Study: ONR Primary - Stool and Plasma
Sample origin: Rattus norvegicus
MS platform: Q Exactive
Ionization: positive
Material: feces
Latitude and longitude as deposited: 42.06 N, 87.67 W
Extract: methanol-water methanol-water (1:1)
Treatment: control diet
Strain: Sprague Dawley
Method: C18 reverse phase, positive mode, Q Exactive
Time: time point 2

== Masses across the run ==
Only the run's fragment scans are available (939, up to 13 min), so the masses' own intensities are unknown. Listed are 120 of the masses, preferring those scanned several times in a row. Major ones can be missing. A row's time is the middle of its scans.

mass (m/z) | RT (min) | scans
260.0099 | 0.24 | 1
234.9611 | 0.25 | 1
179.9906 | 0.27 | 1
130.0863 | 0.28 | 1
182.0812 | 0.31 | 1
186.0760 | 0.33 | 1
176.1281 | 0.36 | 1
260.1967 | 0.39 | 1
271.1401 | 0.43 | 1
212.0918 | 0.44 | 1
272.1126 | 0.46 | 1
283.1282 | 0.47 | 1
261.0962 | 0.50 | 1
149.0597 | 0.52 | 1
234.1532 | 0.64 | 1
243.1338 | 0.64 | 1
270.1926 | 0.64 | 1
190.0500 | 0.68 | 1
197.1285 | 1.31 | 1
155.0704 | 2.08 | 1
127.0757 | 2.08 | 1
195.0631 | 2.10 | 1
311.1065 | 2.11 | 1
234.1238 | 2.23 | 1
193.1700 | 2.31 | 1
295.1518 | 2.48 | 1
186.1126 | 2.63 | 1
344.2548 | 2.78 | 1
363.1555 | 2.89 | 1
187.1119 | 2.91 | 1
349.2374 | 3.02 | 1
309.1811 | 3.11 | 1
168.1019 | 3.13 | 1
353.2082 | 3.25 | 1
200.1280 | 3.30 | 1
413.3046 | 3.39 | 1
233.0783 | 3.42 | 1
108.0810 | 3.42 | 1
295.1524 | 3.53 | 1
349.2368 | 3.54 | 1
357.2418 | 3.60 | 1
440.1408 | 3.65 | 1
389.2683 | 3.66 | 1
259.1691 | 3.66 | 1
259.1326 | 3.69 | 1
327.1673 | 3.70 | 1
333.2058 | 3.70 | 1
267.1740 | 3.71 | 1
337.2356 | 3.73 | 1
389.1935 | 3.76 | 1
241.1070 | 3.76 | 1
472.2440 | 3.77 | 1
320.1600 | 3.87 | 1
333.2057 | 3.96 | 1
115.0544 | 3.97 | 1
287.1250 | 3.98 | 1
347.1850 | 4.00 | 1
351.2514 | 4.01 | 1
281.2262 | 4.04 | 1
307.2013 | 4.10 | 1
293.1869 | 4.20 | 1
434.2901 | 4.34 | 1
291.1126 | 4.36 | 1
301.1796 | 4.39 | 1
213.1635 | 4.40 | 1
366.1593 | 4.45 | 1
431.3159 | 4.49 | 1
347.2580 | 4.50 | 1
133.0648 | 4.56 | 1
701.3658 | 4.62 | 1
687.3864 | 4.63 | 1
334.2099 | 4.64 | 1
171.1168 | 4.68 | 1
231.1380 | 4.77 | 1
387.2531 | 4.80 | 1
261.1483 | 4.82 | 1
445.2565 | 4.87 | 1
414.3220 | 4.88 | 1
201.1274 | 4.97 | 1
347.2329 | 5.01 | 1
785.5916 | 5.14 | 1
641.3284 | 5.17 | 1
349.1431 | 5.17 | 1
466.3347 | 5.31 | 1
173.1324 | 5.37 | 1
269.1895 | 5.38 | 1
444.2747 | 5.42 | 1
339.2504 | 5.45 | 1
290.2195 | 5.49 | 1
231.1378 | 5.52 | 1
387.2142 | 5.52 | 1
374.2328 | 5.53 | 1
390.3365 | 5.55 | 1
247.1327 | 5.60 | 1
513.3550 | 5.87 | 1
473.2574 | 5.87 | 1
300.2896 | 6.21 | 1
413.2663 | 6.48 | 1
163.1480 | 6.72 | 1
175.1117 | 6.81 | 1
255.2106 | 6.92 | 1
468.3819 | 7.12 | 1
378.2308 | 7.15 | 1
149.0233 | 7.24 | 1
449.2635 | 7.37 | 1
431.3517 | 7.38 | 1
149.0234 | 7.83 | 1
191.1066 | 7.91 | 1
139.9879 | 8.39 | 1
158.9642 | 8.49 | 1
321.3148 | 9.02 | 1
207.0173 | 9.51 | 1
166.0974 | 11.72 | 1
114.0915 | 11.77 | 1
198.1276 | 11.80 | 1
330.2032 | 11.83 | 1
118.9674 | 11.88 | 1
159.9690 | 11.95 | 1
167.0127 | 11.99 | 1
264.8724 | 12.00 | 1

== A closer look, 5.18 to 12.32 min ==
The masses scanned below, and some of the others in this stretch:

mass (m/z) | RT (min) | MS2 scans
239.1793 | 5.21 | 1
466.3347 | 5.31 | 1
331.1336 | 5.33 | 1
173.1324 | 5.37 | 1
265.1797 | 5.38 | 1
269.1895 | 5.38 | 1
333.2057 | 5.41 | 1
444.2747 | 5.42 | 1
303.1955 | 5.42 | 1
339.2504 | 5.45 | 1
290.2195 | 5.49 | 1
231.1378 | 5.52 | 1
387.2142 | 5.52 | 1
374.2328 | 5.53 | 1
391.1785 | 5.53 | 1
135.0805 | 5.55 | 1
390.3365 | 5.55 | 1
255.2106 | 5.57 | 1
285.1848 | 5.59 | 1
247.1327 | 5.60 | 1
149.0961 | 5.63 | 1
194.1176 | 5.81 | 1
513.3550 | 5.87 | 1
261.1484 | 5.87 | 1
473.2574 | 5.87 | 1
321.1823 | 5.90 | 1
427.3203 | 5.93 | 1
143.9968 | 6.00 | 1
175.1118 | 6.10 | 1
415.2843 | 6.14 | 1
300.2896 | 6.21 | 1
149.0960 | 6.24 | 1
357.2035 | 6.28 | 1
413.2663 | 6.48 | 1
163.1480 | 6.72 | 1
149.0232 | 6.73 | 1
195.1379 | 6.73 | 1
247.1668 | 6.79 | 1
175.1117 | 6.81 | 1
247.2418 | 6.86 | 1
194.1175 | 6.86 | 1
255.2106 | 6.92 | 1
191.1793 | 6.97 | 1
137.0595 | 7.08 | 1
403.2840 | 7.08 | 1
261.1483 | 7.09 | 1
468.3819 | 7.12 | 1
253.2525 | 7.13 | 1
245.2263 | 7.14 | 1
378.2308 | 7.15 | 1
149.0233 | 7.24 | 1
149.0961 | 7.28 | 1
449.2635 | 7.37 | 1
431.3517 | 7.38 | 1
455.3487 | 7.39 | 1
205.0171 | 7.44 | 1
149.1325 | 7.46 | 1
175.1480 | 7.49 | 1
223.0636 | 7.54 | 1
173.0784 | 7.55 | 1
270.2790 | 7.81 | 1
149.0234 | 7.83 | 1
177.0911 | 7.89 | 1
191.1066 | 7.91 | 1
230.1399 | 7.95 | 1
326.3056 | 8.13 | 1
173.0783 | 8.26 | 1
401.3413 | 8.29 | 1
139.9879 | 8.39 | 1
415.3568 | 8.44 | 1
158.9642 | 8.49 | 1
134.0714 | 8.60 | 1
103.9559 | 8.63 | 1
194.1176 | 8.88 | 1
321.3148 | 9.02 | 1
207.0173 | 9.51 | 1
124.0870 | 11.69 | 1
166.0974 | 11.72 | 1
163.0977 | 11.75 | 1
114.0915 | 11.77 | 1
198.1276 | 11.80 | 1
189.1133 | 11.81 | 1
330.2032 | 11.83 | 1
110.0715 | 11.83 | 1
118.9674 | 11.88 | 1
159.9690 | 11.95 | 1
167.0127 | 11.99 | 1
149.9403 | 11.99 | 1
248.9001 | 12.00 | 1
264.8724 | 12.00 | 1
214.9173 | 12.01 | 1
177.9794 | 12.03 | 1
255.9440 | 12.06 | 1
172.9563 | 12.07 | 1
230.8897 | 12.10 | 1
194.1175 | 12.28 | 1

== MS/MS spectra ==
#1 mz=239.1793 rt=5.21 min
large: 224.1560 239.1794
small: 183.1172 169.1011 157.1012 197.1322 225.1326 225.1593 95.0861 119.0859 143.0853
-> Tentative composition C18H23+. Confidence 0.78.
Peak formulas, by exact mass:
  95.0861 C7H11+
  119.0859 C9H11+
  143.0853 C11H11+ (loss of C7H12)
  157.1012 C12H13+ (loss of C6H10)
  169.1011 C13H13+ (loss of C5H10)
  183.1172 C14H15+ (loss of C4H8)
  197.1322 C15H17+ (loss of C3H6)
  224.1560 C17H20+•
  239.1794 precursor

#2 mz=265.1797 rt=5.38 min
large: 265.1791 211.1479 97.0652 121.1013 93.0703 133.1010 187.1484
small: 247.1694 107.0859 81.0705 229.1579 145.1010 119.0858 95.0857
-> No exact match. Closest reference: FA 18:2;O3 ([M+H-2H2O]+ 293.2111), shifted by -28.0313 (-C2H4). That gives C16H25O3+. The formula is firmer than the structure.
Peak formulas, by exact mass:
  81.0705 C6H9+
  93.0703 C7H9+
  95.0857 C7H11+
  97.0652 C6H9O+
  107.0859 C8H11+
  119.0858 C9H11+
  121.1013 C9H13+
  133.1010 C10H13+
  145.1010 C11H13+
  211.1479 C16H19+ (loss of 3 H2O)
  247.1694 C16H23O2+ (loss of H2O)
  265.1791 precursor

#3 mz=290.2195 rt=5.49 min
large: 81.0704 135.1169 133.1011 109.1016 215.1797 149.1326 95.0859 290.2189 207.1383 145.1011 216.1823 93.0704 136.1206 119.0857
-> Tentative composition C19H29O2+. The selected precursor is its M+1 isotope peak. Confidence 0.63.

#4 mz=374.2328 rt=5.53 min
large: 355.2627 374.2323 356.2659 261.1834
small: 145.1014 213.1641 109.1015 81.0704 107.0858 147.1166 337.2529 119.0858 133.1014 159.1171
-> Tentative composition C22H32NO4+. Another ion of the same compound would help confirm this.

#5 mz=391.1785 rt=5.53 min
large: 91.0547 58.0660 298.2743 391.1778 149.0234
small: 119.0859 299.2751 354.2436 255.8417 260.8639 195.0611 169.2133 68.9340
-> Tentative composition C21H28ClN2O3+. Confidence 0.61.
Peak formulas, by exact mass:
  58.0660 C3H8N+
  91.0547 C7H7+
  119.0859 C9H11+
  149.0234 C8H5O3+
  391.1778 precursor

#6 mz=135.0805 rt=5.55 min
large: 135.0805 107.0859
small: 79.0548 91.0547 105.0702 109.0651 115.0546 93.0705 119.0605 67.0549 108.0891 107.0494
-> Composition C9H11O+; not identified further. Confidence 1.00.
Peak formulas, by exact mass:
  67.0549 C5H7+ (loss of C4H4O)
  79.0548 C6H7+ (loss of C3H4O)
  91.0547 C7H7+ (loss of C2H4O)
  93.0705 C7H9+ (loss of C2H2O)
  105.0702 C8H9+ (loss of CH2O)
  107.0494 C7H7O+ (loss of C2H4)
  107.0859 C8H11+ (loss of CO)
  109.0651 C7H9O+ (loss of C2H2)
  135.0805 precursor

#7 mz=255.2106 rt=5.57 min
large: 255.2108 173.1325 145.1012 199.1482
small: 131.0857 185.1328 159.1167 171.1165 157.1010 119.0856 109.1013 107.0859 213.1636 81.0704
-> Composition C19H27+; not identified further. Confidence 1.00.
Peak formulas, by exact mass:
  81.0704 C6H9+
  107.0859 C8H11+
  109.1013 C8H13+
  119.0856 C9H11+
  131.0857 C10H11+
  145.1012 C11H13+
  157.1010 C12H13+ (loss of C7H14)
  159.1167 C12H15+ (loss of C7H12)
  171.1165 C13H15+ (loss of C6H12)
  173.1325 C13H17+ (loss of C6H10)
  185.1328 C14H17+ (loss of C5H10)
  199.1482 C15H19+ (loss of C4H8)
  213.1636 C16H21+ (loss of C3H6)
  255.2108 precursor

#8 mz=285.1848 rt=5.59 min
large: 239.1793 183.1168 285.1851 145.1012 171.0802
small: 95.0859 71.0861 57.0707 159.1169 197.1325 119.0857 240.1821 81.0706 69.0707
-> Composition C19H25O2+; not identified further. Confidence 1.00.
Peak formulas, by exact mass:
  57.0707 C4H9+
  69.0707 C5H9+
  71.0861 C5H11+
  81.0706 C6H9+
  95.0859 C7H11+
  119.0857 C9H11+
  145.1012 C11H13+
  159.1169 C12H15+
  171.0802 C12H11O+
  183.1168 C14H15+
  197.1325 C15H17+ (loss of C4H8O2)
  239.1793 C18H23+ (loss of CH2O2)
  285.1851 precursor

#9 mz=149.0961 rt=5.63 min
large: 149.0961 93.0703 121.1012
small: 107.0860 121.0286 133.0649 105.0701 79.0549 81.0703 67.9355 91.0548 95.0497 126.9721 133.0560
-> Composition C10H13O+; not identified further. Confidence 1.00.
Peak formulas, by exact mass:
  79.0549 C6H7+ (loss of C4H6O)
  81.0703 C6H9+ (loss of C4H4O)
  91.0548 C7H7+ (loss of C3H6O)
  93.0703 C7H9+ (loss of C3H4O)
  95.0497 C6H7O+ (loss of C4H6)
  105.0701 C8H9+ (loss of C2H4O)
  107.0860 C8H11+ (loss of C2H2O)
  121.1012 C9H13+ (loss of CO)
  133.0649 C9H9O+ (loss of CH4)
  149.0961 precursor

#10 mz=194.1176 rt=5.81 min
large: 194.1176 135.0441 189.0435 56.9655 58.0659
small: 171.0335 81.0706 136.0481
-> Composition C11H16NO2+; not identified further. Confidence 1.00.
Structure candidates for C11H16NO2 [M]+, most likely first:
  (4-carboxyphenyl)methyl-trimethylazanium, C[N+](C)(C)Cc1ccc(C(=O)O)cc1: 17%
  (3-carboxyphenyl)methyl-trimethylazanium, C[N+](C)(C)Cc1cccc(C(=O)O)c1: 13%
  something else: 70%
Peak formulas, by exact mass:
  58.0659 C3H8N+
  81.0706 C6H9+
  135.0441 C8H7O2+ (loss of C3H9N)
  194.1176 precursor

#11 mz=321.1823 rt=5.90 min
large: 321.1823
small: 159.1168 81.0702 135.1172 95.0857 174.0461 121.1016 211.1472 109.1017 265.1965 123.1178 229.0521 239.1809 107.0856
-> Composition C20H26NaO2+; not identified further. Another ion of the same compound would help confirm this. Confidence 0.97.
Peak formulas, by exact mass:
  81.0702 C6H9+
  95.0857 C7H11+
  107.0856 C8H11+
  109.1017 C8H13+
  121.1016 C9H13+
  123.1178 C9H15+
  135.1172 C10H15+
  159.1168 C12H15+
  321.1823 precursor

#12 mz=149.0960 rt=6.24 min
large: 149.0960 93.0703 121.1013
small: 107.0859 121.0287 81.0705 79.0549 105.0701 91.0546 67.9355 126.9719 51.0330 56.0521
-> Composition C10H13O+; not identified further. Confidence 1.00.
Peak formulas, by exact mass:
  79.0549 C6H7+ (loss of C4H6O)
  81.0705 C6H9+ (loss of C4H4O)
  91.0546 C7H7+ (loss of C3H6O)
  93.0703 C7H9+ (loss of C3H4O)
  105.0701 C8H9+ (loss of C2H4O)
  107.0859 C8H11+ (loss of C2H2O)
  121.1013 C9H13+ (loss of CO)
  149.0960 precursor

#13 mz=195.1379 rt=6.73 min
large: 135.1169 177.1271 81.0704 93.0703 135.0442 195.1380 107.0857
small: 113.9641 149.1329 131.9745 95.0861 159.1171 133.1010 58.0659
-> C12H19O2+; most likely C12H18O2 as [M+H]+. No structure assigned. Confidence 0.95. Class: Lactones.
Peak formulas, by exact mass:
  81.0704 C6H9+
  93.0703 C7H9+
  95.0861 C7H11+
  107.0857 C8H11+ (loss of C4H8O2)
  133.1010 C10H13+ (loss of C2H6O2)
  135.1169 C10H15+ (loss of C2H4O2)
  149.1329 C11H17+ (loss of CH2O2)
  159.1171 C12H15+ (loss of 2 H2O)
  177.1271 C12H17O+ (loss of H2O)
  195.1380 precursor

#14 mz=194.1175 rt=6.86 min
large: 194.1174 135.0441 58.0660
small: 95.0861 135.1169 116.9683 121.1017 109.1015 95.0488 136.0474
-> Composition C11H16NO2+; not identified further. Confidence 1.00.
Peak formulas, by exact mass:
  58.0660 C3H8N+
  95.0488 C6H7O+ (loss of C5H9NO)
  95.0861 C7H11+ (loss of C4H5NO2)
  109.1015 C8H13+ (loss of C3H3NO2)
  121.1017 C9H13+ (loss of C2H3NO2)
  135.0441 C8H7O2+ (loss of C3H9N)
  135.1169 C10H15+ (loss of CHNO2)
  194.1174 precursor

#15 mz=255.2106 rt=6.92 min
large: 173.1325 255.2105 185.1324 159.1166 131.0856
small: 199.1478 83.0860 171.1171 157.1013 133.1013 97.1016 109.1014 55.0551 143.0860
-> Composition C19H27+; not identified further. Confidence 1.00.
Structure candidates, most likely first:
  18-Norabieta-8,11,13-trien-4-ol, CC(C)c1ccc2c(c1)CCC1C(C)(O)CCCC21C as [M+H-H2O]+: 33%
  C=C1CCCC2(C)c3ccc(C(C)C)cc3CCC12 as [M+H]+: 17%
  CC1=CCC2(C)c3ccc(C(C)C)cc3CCC2C1 as [M+H]+: 4%
  something else: 46%
Peak formulas, by exact mass:
  55.0551 C4H7+
  83.0860 C6H11+
  97.1016 C7H13+
  109.1014 C8H13+
  131.0856 C10H11+
  133.1013 C10H13+
  143.0860 C11H11+
  157.1013 C12H13+ (loss of C7H14)
  159.1166 C12H15+ (loss of C7H12)
  171.1171 C13H15+ (loss of C6H12)
  173.1325 C13H17+ (loss of C6H10)
  185.1324 C14H17+ (loss of C5H10)
  199.1478 C15H19+ (loss of C4H8)
  255.2105 precursor

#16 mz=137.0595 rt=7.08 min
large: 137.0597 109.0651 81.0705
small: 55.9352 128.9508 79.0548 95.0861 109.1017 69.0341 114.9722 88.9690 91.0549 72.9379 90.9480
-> Composition C8H9O2+; not identified further. Confidence 1.00.
Peak formulas, by exact mass:
  69.0341 C4H5O+ (loss of C4H4O)
  79.0548 C6H7+ (loss of C2H2O2)
  81.0705 C6H9+ (loss of C2O2)
  91.0549 C7H7+ (loss of CH2O2)
  109.0651 C7H9O+ (loss of CO)
  137.0597 precursor

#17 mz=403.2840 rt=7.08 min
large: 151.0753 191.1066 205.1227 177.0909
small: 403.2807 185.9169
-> Composition C25H39O4+; not identified further. Confidence 1.00.
Peak formulas, by exact mass:
  151.0753 C9H11O2+
  177.0909 C11H13O2+
  191.1066 C12H15O2+
  205.1227 C13H17O2+
  403.2807 precursor

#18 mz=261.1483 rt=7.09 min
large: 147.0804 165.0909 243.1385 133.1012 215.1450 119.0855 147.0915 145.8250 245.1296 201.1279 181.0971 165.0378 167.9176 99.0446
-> Composition C16H21O3+; not identified further. Confidence 1.00.
Peak formulas, by exact mass:
  99.0446 C5H7O2+
  119.0855 C9H11+
  133.1012 C10H13+
  147.0804 C10H11O+
  165.0909 C10H13O2+ (loss of C6H8O)
  201.1279 C14H17O+ (loss of C2H4O2)
  243.1385 C16H19O2+ (loss of H2O)

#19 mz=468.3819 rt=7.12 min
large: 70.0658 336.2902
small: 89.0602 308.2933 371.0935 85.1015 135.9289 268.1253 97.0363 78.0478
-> Small ions: 89.0602 C4H9O2+, 85.1015 C6H13+. No confident formula. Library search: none.

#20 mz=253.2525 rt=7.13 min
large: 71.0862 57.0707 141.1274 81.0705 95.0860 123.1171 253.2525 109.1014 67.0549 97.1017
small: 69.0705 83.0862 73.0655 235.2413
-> Composition C17H33O+; not identified further. Confidence 1.00. Class: Fatty Acyls.
Peak formulas, by exact mass:
  57.0707 C4H9+
  67.0549 C5H7+
  69.0705 C5H9+
  71.0862 C5H11+
  73.0655 C4H9O+
  81.0705 C6H9+
  83.0862 C6H11+
  95.0860 C7H11+
  97.1017 C7H13+
  109.1014 C8H13+
  123.1171 C9H15+
  141.1274 C9H17O+
  253.2525 precursor

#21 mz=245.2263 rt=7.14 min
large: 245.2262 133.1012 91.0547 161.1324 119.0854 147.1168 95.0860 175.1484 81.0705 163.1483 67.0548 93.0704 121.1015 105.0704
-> Composition C18H29+; not identified further. Confidence 1.00.
Peak formulas, by exact mass:
  67.0548 C5H7+
  81.0705 C6H9+
  91.0547 C7H7+
  93.0704 C7H9+
  95.0860 C7H11+
  105.0704 C8H9+
  119.0854 C9H11+
  121.1015 C9H13+
  133.1012 C10H13+
  147.1168 C11H15+ (loss of C7H14)
  161.1324 C12H17+ (loss of C6H12)
  163.1483 C12H19+ (loss of C6H10)
  175.1484 C13H19+ (loss of C5H10)
  245.2262 precursor

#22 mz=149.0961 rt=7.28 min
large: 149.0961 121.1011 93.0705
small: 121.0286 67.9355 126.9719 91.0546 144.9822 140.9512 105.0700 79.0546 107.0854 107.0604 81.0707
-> Composition C10H13O+; not identified further. Confidence 1.00.
Peak formulas, by exact mass:
  79.0546 C6H7+ (loss of C4H6O)
  81.0707 C6H9+ (loss of C4H4O)
  91.0546 C7H7+ (loss of C3H6O)
  93.0705 C7H9+ (loss of C3H4O)
  105.0700 C8H9+ (loss of C2H4O)
  107.0854 C8H11+ (loss of C2H2O)
  121.1011 C9H13+ (loss of CO)
  149.0961 precursor

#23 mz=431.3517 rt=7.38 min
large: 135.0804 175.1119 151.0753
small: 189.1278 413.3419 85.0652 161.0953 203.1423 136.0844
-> Composition C28H47O3+; not identified further. Confidence 0.99.
Peak formulas, by exact mass:
  85.0652 C5H9O+
  135.0804 C9H11O+
  151.0753 C9H11O2+
  161.0953 C11H13O+
  175.1119 C12H15O+
  189.1278 C13H17O+
  203.1423 C14H19O+
  413.3419 C28H45O2+ (loss of H2O)

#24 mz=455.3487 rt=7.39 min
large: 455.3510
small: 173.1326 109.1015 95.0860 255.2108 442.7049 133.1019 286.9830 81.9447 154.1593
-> Small ions: 173.1326 C13H17+, 154.1593 C10H20N+, 133.1019 C10H13+, 109.1015 C8H13+, 95.0860 C7H11+. Tentative formulas, best first: C25H47N2O5+, score 0.30. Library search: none.

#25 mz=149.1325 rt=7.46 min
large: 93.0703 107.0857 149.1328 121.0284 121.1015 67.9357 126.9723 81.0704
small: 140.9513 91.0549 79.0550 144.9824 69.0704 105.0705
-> Composition C11H17+; not identified further. Confidence 1.00.
Peak formulas, by exact mass:
  69.0704 C5H9+ (loss of C6H8)
  79.0550 C6H7+ (loss of C5H10)
  81.0704 C6H9+ (loss of C5H8)
  91.0549 C7H7+ (loss of C4H10)
  93.0703 C7H9+ (loss of C4H8)
  105.0705 C8H9+ (loss of C3H8)
  107.0857 C8H11+ (loss of C3H6)
  121.1015 C9H13+ (loss of C2H4)
  149.1328 precursor

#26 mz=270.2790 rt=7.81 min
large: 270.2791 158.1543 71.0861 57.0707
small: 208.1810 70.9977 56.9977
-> C17H36NO+; most likely C17H35NO as [M+H]+. No structure assigned. Confidence 0.96.
Structure candidates for C17H35NO [M+H]+, most likely first:
  N,N-bis(2-ethylhexyl)formamide, CCCCC(CC)CN(C=O)CC(CC)CCCC: 28%
  N,N-dioctylformamide, CCCCCCCCN(C=O)CCCCCCCC: 6%
  N-octylnonanamide, CCCCCCCCNC(=O)CCCCCCCC: 4%
  something else: 62%
Peak formulas, by exact mass:
  57.0707 C4H9+
  71.0861 C5H11+
  158.1543 C9H20NO+
  270.2791 precursor

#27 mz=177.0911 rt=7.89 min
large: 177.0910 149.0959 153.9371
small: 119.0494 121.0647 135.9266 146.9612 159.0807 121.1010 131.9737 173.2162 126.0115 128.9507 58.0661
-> Composition C11H13O2+; not identified further. Confidence 0.99.
Structure candidates for C11H12O2 [M+H]+, most likely first:
  Allyl phenylacetate, C=CCOC(=O)Cc1ccccc1: 21%
  3-(4-methoxyphenyl)-2-methylprop-2-enal, COc1ccc(C=C(C)C=O)cc1: 8%
  something else: 71%
Peak formulas, by exact mass:
  119.0494 C8H7O+ (loss of C3H6O)
  121.0647 C8H9O+ (loss of C3H4O)
  121.1010 C9H13+ (loss of C2O2)
  149.0959 C10H13O+ (loss of CO)
  159.0807 C11H11O+ (loss of H2O)
  177.0910 precursor

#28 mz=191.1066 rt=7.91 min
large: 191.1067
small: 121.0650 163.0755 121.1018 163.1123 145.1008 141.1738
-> Composition C12H15O2+; not identified further. Confidence 0.99.
Peak formulas, by exact mass:
  121.0650 C8H9O+ (loss of C4H6O)
  121.1018 C9H13+ (loss of C3H2O2)
  145.1008 C11H13+ (loss of CH2O2)
  163.0755 C10H11O2+ (loss of C2H4)
  163.1123 C11H15O+ (loss of CO)
  191.1067 precursor

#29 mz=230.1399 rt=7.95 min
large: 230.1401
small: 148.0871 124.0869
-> Composition C12H16N5+; not identified further. Confidence 0.91.
Peak formulas, by exact mass:
  124.0869 C6H10N3+
  148.0871 C8H10N3+ (loss of C4H6N2)
  230.1401 precursor

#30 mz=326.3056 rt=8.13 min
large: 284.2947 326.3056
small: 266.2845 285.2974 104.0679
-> Composition C20H40NO2+; not identified further. Confidence 0.99.
Peak formulas, by exact mass:
  266.2845 C18H36N+ (loss of C2H4O2)
  284.2947 C18H38NO+ (loss of C2H2O)
  326.3056 precursor

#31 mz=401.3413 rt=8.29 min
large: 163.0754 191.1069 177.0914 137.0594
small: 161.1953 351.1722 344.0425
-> Composition C27H45O2+; not identified further. Confidence 0.99.
Peak formulas, by exact mass:
  137.0594 C8H9O2+
  163.0754 C10H11O2+
  177.0914 C11H13O2+
  191.1069 C12H15O2+

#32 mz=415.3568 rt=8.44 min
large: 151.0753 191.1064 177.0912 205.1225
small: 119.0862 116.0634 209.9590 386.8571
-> Tentative composition C28H47O2+. Confidence 0.87. Class: Prenol lipids.
Peak formulas, by exact mass:
  119.0862 C9H11+
  151.0753 C9H11O2+
  177.0912 C11H13O2+
  191.1064 C12H15O2+
  205.1225 C13H17O2+

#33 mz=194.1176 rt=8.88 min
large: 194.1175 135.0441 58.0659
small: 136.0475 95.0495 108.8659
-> C11H16NO2+; most likely C11H15NO2 as [M+H]+. No structure assigned. Confidence 0.93.
Structure candidates for C11H15NO2 [M+H]+, most likely first:
  1,3-Benzodioxolylbutanamine, CCC(N)Cc1ccc2c(c1)OCO2: 16%
  CNC(C)Cc1cccc(C(=O)O)c1 (in silico): 7%
  3-[[ethyl(methyl)amino]methyl]benzoic acid, CCN(C)Cc1cccc(C(=O)O)c1: 4%
  something else: 73%
Peak formulas, by exact mass:
  58.0659 C3H8N+
  95.0495 C6H7O+ (loss of C5H9NO)
  135.0441 C8H7O2+ (loss of C3H9N)
  194.1175 precursor

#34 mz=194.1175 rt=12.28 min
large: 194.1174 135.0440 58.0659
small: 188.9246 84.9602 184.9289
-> Composition C11H16NO2+; not identified further. Confidence 1.00.
Structure candidates for C11H16NO2 [M]+, most likely first:
  (4-carboxyphenyl)methyl-trimethylazanium, C[N+](C)(C)Cc1ccc(C(=O)O)cc1: 40%
  (3-carboxyphenyl)methyl-trimethylazanium, C[N+](C)(C)Cc1cccc(C(=O)O)c1: 5%
  something else: 55%
Peak formulas, by exact mass:
  58.0659 C3H8N+
  135.0440 C8H7O2+ (loss of C3H9N)
  194.1174 precursor

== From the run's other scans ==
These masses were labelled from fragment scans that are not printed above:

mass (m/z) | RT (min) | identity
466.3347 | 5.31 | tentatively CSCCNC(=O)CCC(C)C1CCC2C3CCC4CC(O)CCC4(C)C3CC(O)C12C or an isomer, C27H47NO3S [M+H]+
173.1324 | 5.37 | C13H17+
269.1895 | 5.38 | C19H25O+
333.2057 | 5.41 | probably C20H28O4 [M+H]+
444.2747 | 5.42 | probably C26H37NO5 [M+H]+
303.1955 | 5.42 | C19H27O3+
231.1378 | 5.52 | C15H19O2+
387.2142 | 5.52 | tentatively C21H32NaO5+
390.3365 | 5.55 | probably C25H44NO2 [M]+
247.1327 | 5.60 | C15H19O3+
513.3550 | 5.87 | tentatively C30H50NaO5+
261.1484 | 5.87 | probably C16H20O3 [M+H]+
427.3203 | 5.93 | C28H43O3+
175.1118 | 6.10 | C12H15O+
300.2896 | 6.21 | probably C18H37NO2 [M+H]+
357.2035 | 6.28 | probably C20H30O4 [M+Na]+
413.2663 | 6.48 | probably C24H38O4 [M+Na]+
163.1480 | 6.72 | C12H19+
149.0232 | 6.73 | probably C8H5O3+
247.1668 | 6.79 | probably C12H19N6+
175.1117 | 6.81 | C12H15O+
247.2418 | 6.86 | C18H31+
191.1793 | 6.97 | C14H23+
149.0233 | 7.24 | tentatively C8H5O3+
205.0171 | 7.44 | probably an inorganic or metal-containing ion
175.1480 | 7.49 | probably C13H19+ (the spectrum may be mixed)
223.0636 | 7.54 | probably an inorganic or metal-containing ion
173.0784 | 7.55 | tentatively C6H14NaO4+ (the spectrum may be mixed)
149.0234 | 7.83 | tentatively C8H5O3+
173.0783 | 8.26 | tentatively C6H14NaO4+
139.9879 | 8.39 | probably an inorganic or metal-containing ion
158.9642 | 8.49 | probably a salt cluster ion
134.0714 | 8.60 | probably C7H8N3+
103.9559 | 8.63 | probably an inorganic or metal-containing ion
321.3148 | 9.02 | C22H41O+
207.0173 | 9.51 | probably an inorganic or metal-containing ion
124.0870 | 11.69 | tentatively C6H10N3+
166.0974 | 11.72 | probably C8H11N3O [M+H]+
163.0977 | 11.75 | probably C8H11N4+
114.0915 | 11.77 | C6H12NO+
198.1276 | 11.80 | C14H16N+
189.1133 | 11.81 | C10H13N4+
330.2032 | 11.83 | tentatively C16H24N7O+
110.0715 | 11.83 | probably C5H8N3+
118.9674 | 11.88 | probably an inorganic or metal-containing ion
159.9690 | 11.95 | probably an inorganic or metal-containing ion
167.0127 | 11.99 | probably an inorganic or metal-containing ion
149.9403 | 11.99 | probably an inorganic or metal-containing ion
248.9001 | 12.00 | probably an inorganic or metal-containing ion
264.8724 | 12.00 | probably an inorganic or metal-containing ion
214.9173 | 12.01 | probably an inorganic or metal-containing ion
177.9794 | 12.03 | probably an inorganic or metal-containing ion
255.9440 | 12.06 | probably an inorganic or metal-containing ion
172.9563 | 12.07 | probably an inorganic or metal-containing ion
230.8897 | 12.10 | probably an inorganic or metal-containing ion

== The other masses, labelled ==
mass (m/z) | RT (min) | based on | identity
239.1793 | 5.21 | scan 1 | tentatively C18H23+
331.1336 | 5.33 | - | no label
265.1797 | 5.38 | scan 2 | C16H25O3+
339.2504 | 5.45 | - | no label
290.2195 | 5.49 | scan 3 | perhaps an isotope peak of C19H29O2+
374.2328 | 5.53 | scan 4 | tentatively C22H32NO4+
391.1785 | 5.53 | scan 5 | tentatively C21H28ClN2O3+
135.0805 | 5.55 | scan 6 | C9H11O+
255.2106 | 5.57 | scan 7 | C19H27+
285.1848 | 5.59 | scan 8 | C19H25O2+
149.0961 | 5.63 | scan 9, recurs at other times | C10H13O+ (perhaps background, or a peak's tail)
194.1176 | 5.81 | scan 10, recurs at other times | C11H16NO2+ (perhaps background, or a peak's tail)
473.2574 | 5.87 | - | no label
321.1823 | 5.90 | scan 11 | probably C20H26NaO2+
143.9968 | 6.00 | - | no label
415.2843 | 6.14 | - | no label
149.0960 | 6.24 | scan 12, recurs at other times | C10H13O+ (perhaps background, or a peak's tail)
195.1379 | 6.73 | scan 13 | probably C12H18O2 [M+H]+
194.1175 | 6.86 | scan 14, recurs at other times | C11H16NO2+ (perhaps background, or a peak's tail)
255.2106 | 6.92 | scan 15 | C19H27+
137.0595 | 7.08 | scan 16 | C8H9O2+
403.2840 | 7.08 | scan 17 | C25H39O4+
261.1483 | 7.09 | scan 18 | C16H21O3+
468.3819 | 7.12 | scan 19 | no label
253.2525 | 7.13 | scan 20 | C17H33O+
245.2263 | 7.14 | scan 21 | C18H29+
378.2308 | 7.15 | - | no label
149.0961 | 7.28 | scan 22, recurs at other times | C10H13O+ (perhaps background, or a peak's tail)
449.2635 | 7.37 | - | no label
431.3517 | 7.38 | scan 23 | C28H47O3+
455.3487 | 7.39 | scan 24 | no label
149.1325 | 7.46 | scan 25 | C11H17+
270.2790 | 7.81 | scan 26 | probably C17H35NO [M+H]+
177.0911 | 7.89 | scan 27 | C11H13O2+
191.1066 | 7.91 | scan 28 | C12H15O2+
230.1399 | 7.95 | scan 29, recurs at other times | C12H16N5+ (perhaps background, or a peak's tail)
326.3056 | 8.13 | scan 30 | C20H40NO2+
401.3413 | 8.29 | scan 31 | C27H45O2+
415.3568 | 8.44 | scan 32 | tentatively C28H47O2+
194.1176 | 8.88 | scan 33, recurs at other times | probably C11H15NO2 [M+H]+ (perhaps background, or a peak's tail)
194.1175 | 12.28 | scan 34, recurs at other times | C11H16NO2+ (perhaps background, or a peak's tail)